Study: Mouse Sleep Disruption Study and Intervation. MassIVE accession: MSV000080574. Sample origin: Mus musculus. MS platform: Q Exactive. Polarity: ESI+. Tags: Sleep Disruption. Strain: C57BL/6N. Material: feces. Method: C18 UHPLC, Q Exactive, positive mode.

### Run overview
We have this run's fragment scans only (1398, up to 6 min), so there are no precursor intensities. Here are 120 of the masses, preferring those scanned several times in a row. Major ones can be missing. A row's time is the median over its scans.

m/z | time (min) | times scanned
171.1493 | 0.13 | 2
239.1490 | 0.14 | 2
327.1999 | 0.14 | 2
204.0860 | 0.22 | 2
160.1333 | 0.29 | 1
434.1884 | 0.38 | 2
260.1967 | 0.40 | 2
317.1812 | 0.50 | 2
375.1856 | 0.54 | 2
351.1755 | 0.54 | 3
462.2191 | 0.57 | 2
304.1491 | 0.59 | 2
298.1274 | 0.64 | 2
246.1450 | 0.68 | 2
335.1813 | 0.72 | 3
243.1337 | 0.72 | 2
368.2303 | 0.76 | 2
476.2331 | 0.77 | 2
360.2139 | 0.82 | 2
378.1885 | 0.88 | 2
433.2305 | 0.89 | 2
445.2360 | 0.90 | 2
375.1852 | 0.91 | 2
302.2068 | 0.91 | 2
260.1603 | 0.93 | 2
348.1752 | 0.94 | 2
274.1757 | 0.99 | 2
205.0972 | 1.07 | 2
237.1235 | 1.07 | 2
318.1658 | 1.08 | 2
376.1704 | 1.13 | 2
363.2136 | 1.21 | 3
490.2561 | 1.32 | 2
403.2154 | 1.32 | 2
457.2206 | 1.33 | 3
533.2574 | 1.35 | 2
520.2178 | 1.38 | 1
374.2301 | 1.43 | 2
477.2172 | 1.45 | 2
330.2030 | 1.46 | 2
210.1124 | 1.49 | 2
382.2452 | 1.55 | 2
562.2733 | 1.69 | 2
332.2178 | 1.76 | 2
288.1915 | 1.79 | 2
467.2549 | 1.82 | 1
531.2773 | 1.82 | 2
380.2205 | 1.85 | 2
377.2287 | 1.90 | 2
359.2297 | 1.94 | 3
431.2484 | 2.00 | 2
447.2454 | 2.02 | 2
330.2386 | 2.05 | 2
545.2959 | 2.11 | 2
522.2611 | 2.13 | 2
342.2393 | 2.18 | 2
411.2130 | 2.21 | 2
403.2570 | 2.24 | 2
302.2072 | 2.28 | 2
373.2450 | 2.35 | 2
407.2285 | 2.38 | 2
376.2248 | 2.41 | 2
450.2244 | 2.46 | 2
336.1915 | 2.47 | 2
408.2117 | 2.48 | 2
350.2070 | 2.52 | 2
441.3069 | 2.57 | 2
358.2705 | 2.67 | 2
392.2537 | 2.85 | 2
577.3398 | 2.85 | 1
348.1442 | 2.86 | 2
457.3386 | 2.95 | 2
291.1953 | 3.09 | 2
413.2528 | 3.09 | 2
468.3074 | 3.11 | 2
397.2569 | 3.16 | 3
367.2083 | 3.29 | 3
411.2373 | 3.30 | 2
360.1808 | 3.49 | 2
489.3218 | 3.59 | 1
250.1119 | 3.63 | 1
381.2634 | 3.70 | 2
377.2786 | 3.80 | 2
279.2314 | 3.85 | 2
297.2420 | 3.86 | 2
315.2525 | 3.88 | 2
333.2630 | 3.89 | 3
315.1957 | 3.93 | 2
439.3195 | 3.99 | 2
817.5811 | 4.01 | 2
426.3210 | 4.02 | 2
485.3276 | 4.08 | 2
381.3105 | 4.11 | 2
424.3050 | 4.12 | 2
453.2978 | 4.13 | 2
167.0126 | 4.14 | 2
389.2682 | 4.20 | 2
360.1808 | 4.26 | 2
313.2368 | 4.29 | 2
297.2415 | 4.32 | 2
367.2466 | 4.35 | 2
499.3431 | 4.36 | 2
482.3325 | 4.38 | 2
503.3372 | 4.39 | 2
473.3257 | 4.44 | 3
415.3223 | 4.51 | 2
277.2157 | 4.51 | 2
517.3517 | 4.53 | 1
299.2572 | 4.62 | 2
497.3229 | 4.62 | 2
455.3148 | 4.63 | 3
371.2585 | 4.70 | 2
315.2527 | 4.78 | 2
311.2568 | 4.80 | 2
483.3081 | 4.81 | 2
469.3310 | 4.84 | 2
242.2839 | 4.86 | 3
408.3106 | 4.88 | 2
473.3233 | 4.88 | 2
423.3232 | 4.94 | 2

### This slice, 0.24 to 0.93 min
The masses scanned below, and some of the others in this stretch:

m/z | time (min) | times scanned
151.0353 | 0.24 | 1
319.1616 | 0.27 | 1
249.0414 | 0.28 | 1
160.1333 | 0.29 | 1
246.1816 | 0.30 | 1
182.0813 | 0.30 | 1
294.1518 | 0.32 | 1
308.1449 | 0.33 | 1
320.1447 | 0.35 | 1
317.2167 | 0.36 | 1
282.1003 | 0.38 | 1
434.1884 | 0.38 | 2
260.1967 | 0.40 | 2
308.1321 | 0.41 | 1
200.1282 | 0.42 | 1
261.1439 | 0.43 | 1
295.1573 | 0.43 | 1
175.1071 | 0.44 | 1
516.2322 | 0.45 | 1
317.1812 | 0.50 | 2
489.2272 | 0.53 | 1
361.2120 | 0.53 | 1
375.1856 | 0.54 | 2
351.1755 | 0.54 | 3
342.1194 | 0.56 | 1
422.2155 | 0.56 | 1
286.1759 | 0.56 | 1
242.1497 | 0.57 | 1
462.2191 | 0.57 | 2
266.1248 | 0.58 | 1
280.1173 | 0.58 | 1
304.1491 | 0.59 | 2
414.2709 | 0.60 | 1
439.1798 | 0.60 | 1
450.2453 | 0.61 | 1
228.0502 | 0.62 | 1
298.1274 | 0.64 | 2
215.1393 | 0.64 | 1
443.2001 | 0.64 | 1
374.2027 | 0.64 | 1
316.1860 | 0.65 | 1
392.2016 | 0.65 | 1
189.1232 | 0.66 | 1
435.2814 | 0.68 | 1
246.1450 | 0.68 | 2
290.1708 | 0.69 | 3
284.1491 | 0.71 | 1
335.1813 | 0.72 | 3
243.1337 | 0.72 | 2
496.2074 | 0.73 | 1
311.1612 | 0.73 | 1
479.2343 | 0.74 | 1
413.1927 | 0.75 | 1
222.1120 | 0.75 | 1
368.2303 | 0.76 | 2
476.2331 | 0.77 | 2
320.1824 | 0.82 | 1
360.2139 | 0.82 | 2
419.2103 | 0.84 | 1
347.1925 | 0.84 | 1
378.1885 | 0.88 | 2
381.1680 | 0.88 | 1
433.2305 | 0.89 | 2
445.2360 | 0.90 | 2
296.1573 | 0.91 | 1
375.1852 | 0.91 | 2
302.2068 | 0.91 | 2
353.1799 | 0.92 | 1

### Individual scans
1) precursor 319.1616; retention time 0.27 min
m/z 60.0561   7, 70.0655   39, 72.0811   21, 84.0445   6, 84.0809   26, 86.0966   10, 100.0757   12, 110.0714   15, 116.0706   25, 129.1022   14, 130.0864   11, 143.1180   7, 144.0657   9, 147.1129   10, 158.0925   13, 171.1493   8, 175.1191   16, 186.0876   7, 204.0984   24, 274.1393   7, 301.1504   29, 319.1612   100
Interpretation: Ion C12H23N4O6+, likely [M+H]+ of C12H22N4O6; structure open.
Peak assignments: m/z 70.0655 C4H8N+; m/z 72.0811 C4H10N+; m/z 84.0445 C4H6NO+; m/z 84.0809 C5H10N+; m/z 86.0966 C5H12N+; m/z 100.0757 C5H10NO+; m/z 110.0714 C5H8N3+; m/z 116.0706 C5H10NO2+; m/z 130.0864 C6H12NO2+; m/z 143.1180 C7H15N2O+; m/z 144.0657 C6H10NO3+; m/z 147.1129 C6H15N2O2+; m/z 158.0925 C6H12N3O2+; m/z 171.1493 C9H19N2O+; m/z 175.1191 C6H15N4O2+; m/z 186.0876 C7H12N3O3+; m/z 204.0984 C7H14N3O4+; m/z 274.1393 C11H20N3O5+; m/z 301.1504 C12H21N4O5+; m/z 319.1612 C12H23N4O6+ precursor

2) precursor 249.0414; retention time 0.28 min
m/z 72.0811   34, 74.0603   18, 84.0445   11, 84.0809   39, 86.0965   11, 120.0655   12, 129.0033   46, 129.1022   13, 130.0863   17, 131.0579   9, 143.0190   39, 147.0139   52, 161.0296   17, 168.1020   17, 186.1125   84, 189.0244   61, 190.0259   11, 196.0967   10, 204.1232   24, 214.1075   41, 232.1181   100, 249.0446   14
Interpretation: Fragments with one fitting formula: 84.0445 C4H6NO+. No confident formula. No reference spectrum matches.

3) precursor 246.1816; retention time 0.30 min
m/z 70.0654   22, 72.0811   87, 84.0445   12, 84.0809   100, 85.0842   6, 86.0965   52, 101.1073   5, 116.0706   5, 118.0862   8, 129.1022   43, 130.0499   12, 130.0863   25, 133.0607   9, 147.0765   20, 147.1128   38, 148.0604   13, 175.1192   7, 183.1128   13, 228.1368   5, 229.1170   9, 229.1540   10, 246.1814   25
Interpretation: Ion C11H24N3O3+, likely [M+H]+ of C11H23N3O3; structure open.
Peak assignments: m/z 70.0654 C4H8N+; m/z 72.0811 C4H10N+; m/z 84.0445 C4H6NO+; m/z 84.0809 C5H10N+; m/z 86.0965 C5H12N+; m/z 101.1073 C5H13N2+; m/z 116.0706 C5H10NO2+; m/z 118.0862 C5H12NO2+; m/z 130.0499 C5H8NO3+; m/z 130.0863 C6H12NO2+; m/z 133.0607 C4H9N2O3+; m/z 147.0765 C5H11N2O3+; m/z 147.1128 C6H15N2O2+; m/z 183.1128 C9H15N2O2+; m/z 229.1540 C11H21N2O3+; m/z 246.1814 C11H24N3O3+ precursor
Possible structures for C11H23N3O3 [M+H]+ (probability): 0.39 Valyllysine, CC(C)C(N)C(=O)NC(CCCCN)C(=O)O; 0.05 Lysylvaline, CC(C)C(NC(=O)C(N)CCCCN)C(=O)O; 0.56 none of these

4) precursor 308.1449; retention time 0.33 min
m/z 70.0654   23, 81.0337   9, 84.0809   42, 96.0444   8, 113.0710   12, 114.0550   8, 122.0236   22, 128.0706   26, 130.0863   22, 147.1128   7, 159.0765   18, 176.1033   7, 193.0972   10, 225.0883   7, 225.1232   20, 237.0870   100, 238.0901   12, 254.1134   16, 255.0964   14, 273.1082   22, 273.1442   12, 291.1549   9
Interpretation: Losses from the precursor: H2O + NH3 to 273.1082, 3 H2O to 254.1134. Fragments with one fitting formula: 159.0765 C6H11N2O3+, 147.1128 C6H15N2O2+, 114.0550 C5H8NO2+, 113.0710 C5H9N2O+, 84.0809 C5H10N+, 81.0337 C5H5O+, 70.0654 C4H8N+. Commonly read as 84.0809 (lysine or pipecolate immonium), 70.0654 (proline immonium), though other structures fit. No confident formula. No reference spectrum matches.

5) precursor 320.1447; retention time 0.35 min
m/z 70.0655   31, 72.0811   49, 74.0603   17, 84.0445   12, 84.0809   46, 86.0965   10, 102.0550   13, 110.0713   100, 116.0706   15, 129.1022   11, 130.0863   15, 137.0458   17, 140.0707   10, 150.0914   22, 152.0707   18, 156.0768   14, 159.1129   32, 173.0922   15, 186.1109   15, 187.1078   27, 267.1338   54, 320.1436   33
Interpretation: Best ion formula, uncertain: C12H22N3O7+. Another ion of the same compound would help confirm this.
Peak assignments: m/z 70.0655 C4H8N+; m/z 72.0811 C4H10N+; m/z 74.0603 C3H8NO+; m/z 84.0445 C4H6NO+; m/z 84.0809 C5H10N+; m/z 86.0965 C5H12N+; m/z 102.0550 C4H8NO2+; m/z 110.0713 C5H8N3+; m/z 116.0706 C5H10NO2+; m/z 130.0863 C6H12NO2+; m/z 140.0707 C7H10NO2+; m/z 150.0914 C9H12NO+; m/z 152.0707 C8H10NO2+; m/z 156.0768 C6H10N3O2+; m/z 159.1129 C7H15N2O2+; m/z 173.0922 C7H13N2O3+; m/z 187.1078 C8H15N2O3+; m/z 320.1436 C12H22N3O7+ precursor

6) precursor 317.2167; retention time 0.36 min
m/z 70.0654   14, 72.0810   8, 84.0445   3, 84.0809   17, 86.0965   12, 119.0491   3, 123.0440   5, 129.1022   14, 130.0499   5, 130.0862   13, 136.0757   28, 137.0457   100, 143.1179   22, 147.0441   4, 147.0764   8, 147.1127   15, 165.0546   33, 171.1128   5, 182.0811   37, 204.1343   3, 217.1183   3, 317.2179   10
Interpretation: Ion C14H29N4O4+, likely [M+H]+ of C14H28N4O4; structure open.
Peak assignments: m/z 70.0654 C4H8N+; m/z 72.0810 C4H10N+; m/z 84.0809 C5H10N+; m/z 86.0965 C5H12N+; m/z 123.0440 C7H7O2+; m/z 130.0499 C5H8NO3+; m/z 130.0862 C6H12NO2+; m/z 136.0757 C8H10NO+; m/z 137.0457 C5H5N4O+; m/z 143.1179 C7H15N2O+; m/z 147.0441 C9H7O2+; m/z 147.0764 C5H11N2O3+; m/z 147.1127 C6H15N2O2+; m/z 165.0546 C9H9O3+; m/z 171.1128 C8H15N2O2+; m/z 317.2179 C14H29N4O4+ precursor
Possible structures for C14H28N4O4 [M+H]+ (probability): 0.06 glycylisoleucyllysine, CCC(C)C(NC(=O)CN)C(=O)NC(CCCCN)C(=O)O; 0.03 leucylglycyllysine, CC(C)CC(N)C(=O)NCC(=O)NC(CCCCN)C(=O)O; 0.03 isoleucylglycyllysine, CCC(C)C(N)C(=O)NCC(=O)NC(CCCCN)C(=O)O; 0.88 none of these

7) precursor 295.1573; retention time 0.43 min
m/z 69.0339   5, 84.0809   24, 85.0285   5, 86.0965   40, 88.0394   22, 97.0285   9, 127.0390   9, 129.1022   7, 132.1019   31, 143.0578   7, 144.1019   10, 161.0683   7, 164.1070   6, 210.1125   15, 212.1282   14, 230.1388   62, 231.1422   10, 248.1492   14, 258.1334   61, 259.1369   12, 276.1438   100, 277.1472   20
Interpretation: Best ion formula, uncertain: C12H24NO7+. The selected precursor is its M+1 isotope peak.

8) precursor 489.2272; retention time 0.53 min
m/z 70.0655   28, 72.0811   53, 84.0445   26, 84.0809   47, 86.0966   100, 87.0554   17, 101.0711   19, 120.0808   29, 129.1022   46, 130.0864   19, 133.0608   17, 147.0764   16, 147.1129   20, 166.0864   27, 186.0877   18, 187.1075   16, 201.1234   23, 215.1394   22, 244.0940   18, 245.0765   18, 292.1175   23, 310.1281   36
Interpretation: Fragments with one fitting formula: 147.1129 C6H15N2O2+, 147.0764 C5H11N2O3+, 130.0864 C6H12NO2+, 101.0711 C4H9N2O+, 87.0554 C3H7N2O+, 86.0966 C5H12N+, 84.0809 C5H10N+, 84.0445 C4H6NO+, 72.0811 C4H10N+, 70.0655 C4H8N+. Commonly read as 86.0966 (leucine or isoleucine immonium), 84.0809 (lysine or pipecolate immonium), 84.0445 (glutamate or glutamine fragment), though other structures fit. No confident formula. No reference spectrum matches.

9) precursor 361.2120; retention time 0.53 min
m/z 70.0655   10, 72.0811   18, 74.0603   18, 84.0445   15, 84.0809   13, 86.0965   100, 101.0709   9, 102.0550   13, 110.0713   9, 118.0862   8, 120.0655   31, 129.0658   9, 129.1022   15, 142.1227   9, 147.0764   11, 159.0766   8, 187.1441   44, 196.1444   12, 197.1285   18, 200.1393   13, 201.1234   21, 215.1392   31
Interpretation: C20H29N2O4+ fits the precursor's mass; [M+H]+ of C20H28N2O4. Structure not assigned.
Peak assignments: m/z 70.0655 C4H8N+; m/z 72.0811 C4H10N+; m/z 74.0603 C3H8NO+; m/z 84.0445 C4H6NO+; m/z 84.0809 C5H10N+; m/z 86.0965 C5H12N+; m/z 101.0709 C4H9N2O+; m/z 102.0550 C4H8NO2+; m/z 118.0862 C5H12NO2+; m/z 129.0658 C5H9N2O2+; m/z 142.1227 C8H16NO+; m/z 147.0764 C5H11N2O3+; m/z 159.0766 C6H11N2O3+; m/z 187.1441 C9H19N2O2+; m/z 197.1285 C10H17N2O2+; m/z 201.1234 C9H17N2O3+; m/z 215.1392 C10H19N2O3+

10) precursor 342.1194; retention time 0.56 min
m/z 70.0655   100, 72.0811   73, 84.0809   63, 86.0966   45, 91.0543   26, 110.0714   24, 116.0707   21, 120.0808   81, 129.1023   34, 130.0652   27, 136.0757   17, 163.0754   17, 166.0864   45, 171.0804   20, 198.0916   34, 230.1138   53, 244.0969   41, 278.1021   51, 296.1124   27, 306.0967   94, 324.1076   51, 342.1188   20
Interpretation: Ion C15H20NO8+, likely [M+H]+ of C15H19NO8; structure open.
Peak assignments: m/z 70.0655 C4H8N+; m/z 72.0811 C4H10N+; m/z 84.0809 C5H10N+; m/z 86.0966 C5H12N+; m/z 91.0543 C7H7+; m/z 116.0707 C5H10NO2+; m/z 130.0652 C9H8N+; m/z 136.0757 C8H10NO+; m/z 163.0754 C10H11O2+; m/z 166.0864 C9H12NO2+; m/z 171.0804 C12H11O+; m/z 198.0916 C13H12NO+; m/z 244.0969 C14H14NO3+; m/z 278.1021 C14H16NO5+; m/z 296.1124 C14H18NO6+; m/z 306.0967 C15H16NO6+; m/z 324.1076 C15H18NO7+; m/z 342.1188 C15H20NO8+ precursor
Possible structures for C15H19NO8 [M+H]+ (probability): 0.15 O=C(O)C(Cc1ccccc1)NC(=O)C1OC(O)C(O)C(O)C1O (in silico); 0.03 O=CC(O)C(O)C(O)C(O)C(=O)NC(Cc1ccccc1)C(=O)O (in silico); 0.82 none of these

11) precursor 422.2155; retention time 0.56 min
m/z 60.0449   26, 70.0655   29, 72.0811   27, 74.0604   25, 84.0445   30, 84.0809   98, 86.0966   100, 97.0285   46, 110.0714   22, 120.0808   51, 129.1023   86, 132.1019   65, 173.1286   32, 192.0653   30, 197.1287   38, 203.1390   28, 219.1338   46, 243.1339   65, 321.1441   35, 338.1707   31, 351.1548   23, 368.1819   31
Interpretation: Best ion formula, uncertain: C17H32N3O9+.
Peak assignments: m/z 60.0449 C2H6NO+; m/z 70.0655 C4H8N+; m/z 72.0811 C4H10N+; m/z 74.0604 C3H8NO+; m/z 84.0445 C4H6NO+; m/z 84.0809 C5H10N+; m/z 86.0966 C5H12N+; m/z 97.0285 C5H5O2+; m/z 110.0714 C5H8N3+; m/z 132.1019 C6H14NO2+; m/z 173.1286 C8H17N2O2+; m/z 192.0653 C10H10NO3+; m/z 197.1287 C10H17N2O2+; m/z 203.1390 C9H19N2O3+; m/z 219.1338 C9H19N2O4+; m/z 243.1339 C11H19N2O4+; m/z 321.1441 C16H21N2O5+; m/z 338.1707 C16H24N3O5+; m/z 351.1548 C17H23N2O6+; m/z 368.1819 C17H26N3O6+

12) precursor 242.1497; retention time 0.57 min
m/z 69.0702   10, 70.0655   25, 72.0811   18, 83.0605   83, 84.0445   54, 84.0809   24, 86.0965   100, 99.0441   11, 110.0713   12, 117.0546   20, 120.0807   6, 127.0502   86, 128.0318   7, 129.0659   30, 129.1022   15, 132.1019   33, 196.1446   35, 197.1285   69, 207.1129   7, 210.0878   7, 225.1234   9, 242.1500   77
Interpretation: Ion formula C11H20N3O3+; adduct and structure open.
Peak assignments: m/z 69.0702 C5H9+; m/z 70.0655 C4H8N+; m/z 72.0811 C4H10N+; m/z 83.0605 C4H7N2+; m/z 84.0445 C4H6NO+; m/z 84.0809 C5H10N+; m/z 86.0965 C5H12N+; m/z 99.0441 C5H7O2+; m/z 110.0713 C5H8N3+; m/z 117.0546 C5H9O3+; m/z 127.0502 C5H7N2O2+; m/z 129.0659 C5H9N2O2+; m/z 132.1019 C6H14NO2+; m/z 196.1446 C10H18N3O+; m/z 197.1285 C10H17N2O2+; m/z 207.1129 C11H15N2O2+; m/z 225.1234 C11H17N2O3+; m/z 242.1500 C11H20N3O3+ precursor
Possible structures (probability): 0.15 CCC(C)C(NC(=O)C1CCC(N)=N1)C(=O)O as [M+H]+ (in silico); 0.08 Gln-Ile, CCC(C)C(NC(=O)C(N)CCC(N)=O)C(=O)O as [M+H-H2O]+; 0.05 CC(C)CC1NC(=O)C(CCC(N)=O)NC1=O as [M+H]+; 0.72 none of these

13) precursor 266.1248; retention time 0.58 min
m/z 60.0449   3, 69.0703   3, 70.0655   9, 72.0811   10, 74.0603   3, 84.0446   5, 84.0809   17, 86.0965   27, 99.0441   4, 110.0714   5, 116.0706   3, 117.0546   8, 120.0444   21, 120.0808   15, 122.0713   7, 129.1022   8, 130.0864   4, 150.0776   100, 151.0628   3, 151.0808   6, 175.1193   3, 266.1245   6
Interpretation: Ion C11H16N5O3+, likely [M+H]+ of C11H15N5O3; structure open.
Peak assignments: m/z 70.0655 C4H8N+; m/z 72.0811 C4H10N+; m/z 84.0446 C4H6NO+; m/z 84.0809 C5H10N+; m/z 86.0965 C5H12N+; m/z 110.0714 C5H8N3+; m/z 117.0546 C5H9O3+; m/z 120.0444 C7H6NO+; m/z 122.0713 C6H8N3+; m/z 150.0776 C6H8N5+; m/z 266.1245 C11H16N5O3+ precursor

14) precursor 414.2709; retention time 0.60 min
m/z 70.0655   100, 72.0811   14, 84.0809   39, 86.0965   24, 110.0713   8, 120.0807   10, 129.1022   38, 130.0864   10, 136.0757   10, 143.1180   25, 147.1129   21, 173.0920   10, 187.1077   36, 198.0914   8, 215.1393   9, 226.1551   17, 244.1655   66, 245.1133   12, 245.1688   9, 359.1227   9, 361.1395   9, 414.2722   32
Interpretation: Ion C19H36N5O5+, likely [M+H]+ of C19H35N5O5; structure open. Class: Polypeptides.
Peak assignments: m/z 70.0655 C4H8N+; m/z 72.0811 C4H10N+; m/z 84.0809 C5H10N+; m/z 86.0965 C5H12N+; m/z 110.0713 C5H8N3+; m/z 130.0864 C6H12NO2+; m/z 136.0757 C8H10NO+; m/z 143.1180 C7H15N2O+; m/z 147.1129 C6H15N2O2+; m/z 173.0920 C7H13N2O3+; m/z 187.1077 C8H15N2O3+; m/z 198.0914 C13H12NO+; m/z 215.1393 C10H19N2O3+; m/z 226.1551 C11H20N3O2+; m/z 244.1655 C11H22N3O3+; m/z 245.1133 C10H17N2O5+; m/z 414.2722 C19H36N5O5+ precursor
Possible structures for C19H35N5O5 [M+H]+ (probability): 0.13 CC(C)CC(N)C(=O)NCC(=O)N1CCCC1C(=O)NC(CCCCN)C(=O)O (in silico); 0.06 CCC(C)C(N)C(=O)NCC(=O)N1CCCC1C(=O)NC(CCCCN)C(=O)O (in silico); 0.81 none of these

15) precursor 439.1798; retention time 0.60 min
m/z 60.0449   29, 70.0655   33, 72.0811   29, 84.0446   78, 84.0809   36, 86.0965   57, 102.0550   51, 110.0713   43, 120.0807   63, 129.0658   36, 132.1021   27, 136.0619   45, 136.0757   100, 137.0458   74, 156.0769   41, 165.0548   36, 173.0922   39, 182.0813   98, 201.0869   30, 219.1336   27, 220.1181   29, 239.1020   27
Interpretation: Ion C19H27N4O8+, likely [M+H]+ of C19H26N4O8; structure open.
Peak assignments: m/z 60.0449 C2H6NO+; m/z 70.0655 C4H8N+; m/z 72.0811 C4H10N+; m/z 84.0446 C4H6NO+; m/z 84.0809 C5H10N+; m/z 86.0965 C5H12N+; m/z 102.0550 C4H8NO2+; m/z 110.0713 C5H8N3+; m/z 129.0658 C5H9N2O2+; m/z 132.1021 C6H14NO2+; m/z 136.0757 C8H10NO+; m/z 137.0458 C5H5N4O+; m/z 156.0769 C6H10N3O2+; m/z 165.0548 C9H9O3+; m/z 173.0922 C7H13N2O3+; m/z 182.0813 C9H12NO3+; m/z 201.0869 C8H13N2O4+; m/z 219.1336 C9H19N2O4+; m/z 220.1181 C9H18NO5+; m/z 239.1020 C11H15N2O4+

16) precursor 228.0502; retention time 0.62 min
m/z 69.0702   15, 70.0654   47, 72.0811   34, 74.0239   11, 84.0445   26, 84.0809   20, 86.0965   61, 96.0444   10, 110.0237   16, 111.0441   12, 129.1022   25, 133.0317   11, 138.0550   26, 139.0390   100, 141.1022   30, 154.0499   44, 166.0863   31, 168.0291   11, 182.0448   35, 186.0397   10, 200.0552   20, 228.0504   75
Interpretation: Ion formula C9H10NO6+; adduct and structure open.
Peak assignments: m/z 74.0239 C2H4NO2+; m/z 84.0445 C4H6NO+; m/z 96.0444 C5H6NO+; m/z 110.0237 C5H4NO2+; m/z 111.0441 C6H7O2+; m/z 138.0550 C7H8NO2+; m/z 139.0390 C7H7O3+; m/z 154.0499 C7H8NO3+; m/z 168.0291 C7H6NO4+; m/z 182.0448 C8H8NO4+; m/z 186.0397 C7H8NO5+; m/z 200.0552 C8H10NO5+; m/z 228.0504 C9H10NO6+ precursor

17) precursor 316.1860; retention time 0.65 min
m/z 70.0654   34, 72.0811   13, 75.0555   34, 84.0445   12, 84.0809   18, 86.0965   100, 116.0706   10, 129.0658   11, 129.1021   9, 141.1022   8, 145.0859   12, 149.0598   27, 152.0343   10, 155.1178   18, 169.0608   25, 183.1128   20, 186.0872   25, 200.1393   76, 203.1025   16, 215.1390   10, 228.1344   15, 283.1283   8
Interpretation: Ion C14H26N3O5+, likely [M+H]+ of C14H25N3O5; structure open.
Peak assignments: m/z 70.0654 C4H8N+; m/z 72.0811 C4H10N+; m/z 75.0555 C2H7N2O+; m/z 84.0445 C4H6NO+; m/z 84.0809 C5H10N+; m/z 86.0965 C5H12N+; m/z 116.0706 C5H10NO2+; m/z 129.0658 C5H9N2O2+; m/z 141.1022 C7H13N2O+; m/z 145.0859 C7H13O3+; m/z 149.0598 C9H9O2+; m/z 152.0343 C7H6NO3+; m/z 155.1178 C8H15N2O+; m/z 169.0608 C7H9N2O3+; m/z 183.1128 C9H15N2O2+; m/z 186.0872 C7H12N3O3+; m/z 200.1393 C9H18N3O2+; m/z 203.1025 C8H15N2O4+; m/z 215.1390 C10H19N2O3+; m/z 228.1344 C10H18N3O3+

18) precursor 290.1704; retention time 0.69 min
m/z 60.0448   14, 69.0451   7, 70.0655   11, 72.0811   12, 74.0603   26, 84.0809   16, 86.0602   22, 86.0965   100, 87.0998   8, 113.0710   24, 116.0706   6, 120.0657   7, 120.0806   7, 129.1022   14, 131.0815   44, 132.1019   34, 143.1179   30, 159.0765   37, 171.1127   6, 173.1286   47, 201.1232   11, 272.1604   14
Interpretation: Level 3: related to the [M+H]+ ion of Ser-Ile, CCC(C)C(NC(=O)C(N)CO)C(=O)O, with +C3H5NO (+71.0371 Da). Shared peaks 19, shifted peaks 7. Ion C12H24N3O5+, neutral C12H23N3O5. The formula is firmer than the structure.
Peak assignments: m/z 60.0448 C2H6NO+; m/z 70.0655 C4H8N+; m/z 72.0811 C4H10N+; m/z 74.0603 C3H8NO+; m/z 84.0809 C5H10N+; m/z 86.0965 C5H12N+; m/z 116.0706 C5H10NO2+; m/z 131.0815 C5H11N2O2+; m/z 132.1019 C6H14NO2+; m/z 143.1179 C7H15N2O+; m/z 159.0765 C6H11N2O3+; m/z 171.1127 C8H15N2O2+; m/z 173.1286 C8H17N2O2+; m/z 201.1232 C9H17N2O3+; m/z 272.1604 C12H22N3O4+

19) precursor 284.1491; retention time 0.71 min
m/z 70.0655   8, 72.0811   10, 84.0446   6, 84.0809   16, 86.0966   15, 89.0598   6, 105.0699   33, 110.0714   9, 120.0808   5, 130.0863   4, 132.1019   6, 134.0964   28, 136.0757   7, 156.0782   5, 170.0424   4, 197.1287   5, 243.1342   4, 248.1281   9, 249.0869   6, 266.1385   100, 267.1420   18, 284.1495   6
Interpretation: Ion C14H22NO5+, likely [M+H]+ of C14H21NO5; structure open.
Peak assignments: m/z 70.0655 C4H8N+; m/z 72.0811 C4H10N+; m/z 84.0446 C4H6NO+; m/z 84.0809 C5H10N+; m/z 86.0966 C5H12N+; m/z 89.0598 C4H9O2+; m/z 105.0699 C8H9+; m/z 130.0863 C6H12NO2+; m/z 132.1019 C6H14NO2+; m/z 134.0964 C9H12N+; m/z 136.0757 C8H10NO+; m/z 248.1281 C14H18NO3+; m/z 266.1385 C14H20NO4+; m/z 284.1495 C14H22NO5+ precursor

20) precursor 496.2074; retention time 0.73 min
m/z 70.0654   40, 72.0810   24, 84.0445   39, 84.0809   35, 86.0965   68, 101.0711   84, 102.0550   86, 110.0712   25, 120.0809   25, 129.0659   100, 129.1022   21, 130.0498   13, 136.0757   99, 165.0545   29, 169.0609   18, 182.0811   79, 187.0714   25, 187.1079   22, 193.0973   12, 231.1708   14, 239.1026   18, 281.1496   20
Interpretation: Fragments with one fitting formula: 169.0609 C7H9N2O3+, 130.0498 C5H8NO3+, 129.0659 C5H9N2O2+, 110.0712 C5H8N3+, 102.0550 C4H8NO2+, 101.0711 C4H9N2O+, 86.0965 C5H12N+, 84.0809 C5H10N+, 84.0445 C4H6NO+, 72.0810 C4H10N+, 70.0654 C4H8N+. Commonly read as 110.0712 (histidine immonium), 86.0965 (leucine or isoleucine immonium), 84.0809 (lysine or pipecolate immonium), though other structures fit. Ranked ion formulas (unconfirmed): C26H30N3O7+ 0.08. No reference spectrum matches.

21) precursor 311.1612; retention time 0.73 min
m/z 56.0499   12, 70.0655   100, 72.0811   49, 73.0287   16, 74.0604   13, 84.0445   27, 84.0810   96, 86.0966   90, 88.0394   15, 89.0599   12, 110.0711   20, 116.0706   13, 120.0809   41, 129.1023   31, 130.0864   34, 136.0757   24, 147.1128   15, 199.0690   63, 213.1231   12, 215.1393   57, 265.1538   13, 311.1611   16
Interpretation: Best ion formula, uncertain: C15H23N2O5+.
Peak assignments: m/z 56.0499 C3H6N+; m/z 70.0655 C4H8N+; m/z 72.0811 C4H10N+; m/z 73.0287 C3H5O2+; m/z 74.0604 C3H8NO+; m/z 84.0445 C4H6NO+; m/z 84.0810 C5H10N+; m/z 86.0966 C5H12N+; m/z 88.0394 C3H6NO2+; m/z 89.0599 C4H9O2+; m/z 116.0706 C5H10NO2+; m/z 130.0864 C6H12NO2+; m/z 136.0757 C8H10NO+; m/z 147.1128 C6H15N2O2+; m/z 213.1231 C10H17N2O3+; m/z 215.1393 C10H19N2O3+; m/z 265.1538 C14H21N2O3+; m/z 311.1611 C15H23N2O5+ precursor
Possible structures for C15H22N2O5 [M+H]+ (probability): 0.43 NCCCCC(NC(Cc1ccc(O)cc1)C(=O)O)C(=O)O; 0.14 NC(CCCCNC(Cc1ccc(O)cc1)C(=O)O)C(=O)O; 0.43 none of these

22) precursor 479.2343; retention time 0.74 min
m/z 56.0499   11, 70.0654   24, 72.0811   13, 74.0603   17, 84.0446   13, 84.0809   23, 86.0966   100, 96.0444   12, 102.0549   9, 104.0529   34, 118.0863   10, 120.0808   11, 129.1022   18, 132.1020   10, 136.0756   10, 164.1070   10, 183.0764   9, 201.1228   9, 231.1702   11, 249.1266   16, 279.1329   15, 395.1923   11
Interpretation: Fragments with one fitting formula: 118.0863 C5H12NO2+, 102.0549 C4H8NO2+, 86.0966 C5H12N+, 84.0809 C5H10N+, 84.0446 C4H6NO+, 74.0603 C3H8NO+, 72.0811 C4H10N+, 70.0654 C4H8N+, 56.0499 C3H6N+. Commonly read as 86.0966 (leucine or isoleucine immonium), 84.0809 (lysine or pipecolate immonium), 70.0654 (proline immonium), though other structures fit. No confident formula. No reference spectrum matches.

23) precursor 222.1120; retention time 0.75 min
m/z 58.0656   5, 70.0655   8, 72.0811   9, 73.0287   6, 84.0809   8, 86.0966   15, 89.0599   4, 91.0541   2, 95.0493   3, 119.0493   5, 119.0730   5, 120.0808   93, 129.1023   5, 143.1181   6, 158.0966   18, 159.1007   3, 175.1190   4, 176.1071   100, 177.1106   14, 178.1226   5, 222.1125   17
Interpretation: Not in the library, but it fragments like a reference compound (C=CC(=O)NC(Cc1ccccc1)C(=O)O) offset by +2.0157 = +H2. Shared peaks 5, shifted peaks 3. Ion C12H16NO3+, neutral C12H15NO3. The formula is firmer than the structure.
Peak assignments: m/z 58.0656 C3H8N+; m/z 72.0811 C4H10N+; m/z 86.0966 C5H12N+; m/z 91.0541 C7H7+; m/z 176.1071 C11H14NO+; m/z 222.1125 C12H16NO3+ precursor

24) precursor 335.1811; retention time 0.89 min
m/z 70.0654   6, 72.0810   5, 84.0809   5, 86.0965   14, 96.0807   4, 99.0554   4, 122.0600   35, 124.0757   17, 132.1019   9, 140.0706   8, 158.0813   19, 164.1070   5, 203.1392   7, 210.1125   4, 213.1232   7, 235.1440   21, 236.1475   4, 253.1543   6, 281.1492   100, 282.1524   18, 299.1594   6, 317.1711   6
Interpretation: Ion C14H27N2O7+, likely [M+H]+ of C14H26N2O7; structure open.
Peak assignments: m/z 70.0654 C4H8N+; m/z 72.0810 C4H10N+; m/z 84.0809 C5H10N+; m/z 86.0965 C5H12N+; m/z 96.0807 C6H10N+; m/z 99.0554 C4H7N2O+; m/z 122.0600 C7H8NO+; m/z 124.0757 C7H10NO+; m/z 132.1019 C6H14NO2+; m/z 140.0706 C7H10NO2+; m/z 158.0813 C7H12NO3+; m/z 164.1070 C10H14NO+; m/z 203.1392 C9H19N2O3+; m/z 210.1125 C11H16NO3+; m/z 213.1232 C10H17N2O3+; m/z 235.1440 C13H19N2O2+; m/z 253.1543 C13H21N2O3+; m/z 281.1492 C14H21N2O4+; m/z 299.1594 C14H23N2O5+; m/z 317.1711 C14H25N2O6+

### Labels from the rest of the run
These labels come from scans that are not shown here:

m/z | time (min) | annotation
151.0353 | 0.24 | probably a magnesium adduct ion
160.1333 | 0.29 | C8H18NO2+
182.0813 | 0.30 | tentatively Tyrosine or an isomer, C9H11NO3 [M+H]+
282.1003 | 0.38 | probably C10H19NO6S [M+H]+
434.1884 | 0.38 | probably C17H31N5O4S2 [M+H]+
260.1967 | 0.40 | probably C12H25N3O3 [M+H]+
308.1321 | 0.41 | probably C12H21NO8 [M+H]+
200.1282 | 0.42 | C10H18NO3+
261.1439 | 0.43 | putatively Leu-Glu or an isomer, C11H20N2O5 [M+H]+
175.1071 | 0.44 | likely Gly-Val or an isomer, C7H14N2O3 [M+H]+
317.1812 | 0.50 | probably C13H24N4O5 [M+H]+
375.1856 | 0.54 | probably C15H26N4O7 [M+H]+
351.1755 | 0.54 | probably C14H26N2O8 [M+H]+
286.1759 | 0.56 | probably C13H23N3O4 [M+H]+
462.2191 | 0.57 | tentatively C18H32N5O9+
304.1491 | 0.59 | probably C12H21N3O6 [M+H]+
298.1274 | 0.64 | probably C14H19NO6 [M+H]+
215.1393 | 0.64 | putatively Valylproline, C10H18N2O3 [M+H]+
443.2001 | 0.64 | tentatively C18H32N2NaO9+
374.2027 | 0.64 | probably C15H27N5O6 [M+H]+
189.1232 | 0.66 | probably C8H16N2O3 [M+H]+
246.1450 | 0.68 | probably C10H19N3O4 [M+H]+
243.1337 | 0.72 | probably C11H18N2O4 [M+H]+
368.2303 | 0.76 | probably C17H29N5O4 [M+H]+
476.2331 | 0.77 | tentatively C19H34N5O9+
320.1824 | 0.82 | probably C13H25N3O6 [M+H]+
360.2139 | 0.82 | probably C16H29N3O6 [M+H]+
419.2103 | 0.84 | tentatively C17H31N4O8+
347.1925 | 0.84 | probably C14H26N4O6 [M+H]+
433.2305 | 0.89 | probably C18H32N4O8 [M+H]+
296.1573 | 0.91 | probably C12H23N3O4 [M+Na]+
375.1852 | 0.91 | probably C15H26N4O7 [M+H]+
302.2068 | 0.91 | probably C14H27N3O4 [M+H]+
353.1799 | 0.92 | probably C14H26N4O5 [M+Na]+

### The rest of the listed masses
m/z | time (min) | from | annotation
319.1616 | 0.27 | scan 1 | probably C12H22N4O6 [M+H]+
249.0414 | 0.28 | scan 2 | unassigned
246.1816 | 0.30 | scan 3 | probably C11H23N3O3 [M+H]+
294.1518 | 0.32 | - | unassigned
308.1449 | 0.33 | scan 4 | unassigned
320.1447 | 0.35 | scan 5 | tentatively C12H22N3O7+
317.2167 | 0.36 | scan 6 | probably C14H28N4O4 [M+H]+
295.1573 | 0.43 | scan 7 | perhaps an isotope peak of C12H24NO7+
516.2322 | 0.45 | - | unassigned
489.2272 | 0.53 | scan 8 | unassigned
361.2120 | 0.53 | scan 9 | probably C20H28N2O4 [M+H]+
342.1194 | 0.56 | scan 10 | probably C15H19NO8 [M+H]+
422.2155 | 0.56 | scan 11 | tentatively C17H32N3O9+
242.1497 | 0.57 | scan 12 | C11H20N3O3+
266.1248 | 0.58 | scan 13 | probably C11H15N5O3 [M+H]+
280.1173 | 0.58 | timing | probably [M+H-H2O]+ of the molecule that gives 298.1274 (C14H19NO6)
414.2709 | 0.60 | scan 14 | probably C19H35N5O5 [M+H]+
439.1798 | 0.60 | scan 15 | probably C19H26N4O8 [M+H]+
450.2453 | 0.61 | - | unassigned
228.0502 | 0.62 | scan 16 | C9H10NO6+
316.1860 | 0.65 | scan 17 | probably C14H25N3O5 [M+H]+
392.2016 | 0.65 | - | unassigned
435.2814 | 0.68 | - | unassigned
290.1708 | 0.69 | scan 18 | probably C12H23N3O5 [M+H]+
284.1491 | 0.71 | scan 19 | probably C14H21NO5 [M+H]+
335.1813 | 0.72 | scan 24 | probably C14H26N2O7 [M+H]+
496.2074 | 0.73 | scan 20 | unassigned
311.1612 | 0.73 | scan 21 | tentatively C15H23N2O5+
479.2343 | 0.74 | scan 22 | unassigned
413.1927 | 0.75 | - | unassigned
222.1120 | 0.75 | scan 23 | C12H16NO3+
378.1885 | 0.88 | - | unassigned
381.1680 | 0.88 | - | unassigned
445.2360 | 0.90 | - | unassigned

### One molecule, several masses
- At 0.64 min, 2 masses probably come from one molecule, C14H19NO6: 298.1274 [M+H]+ and 280.1173 [M+H-H2O]+.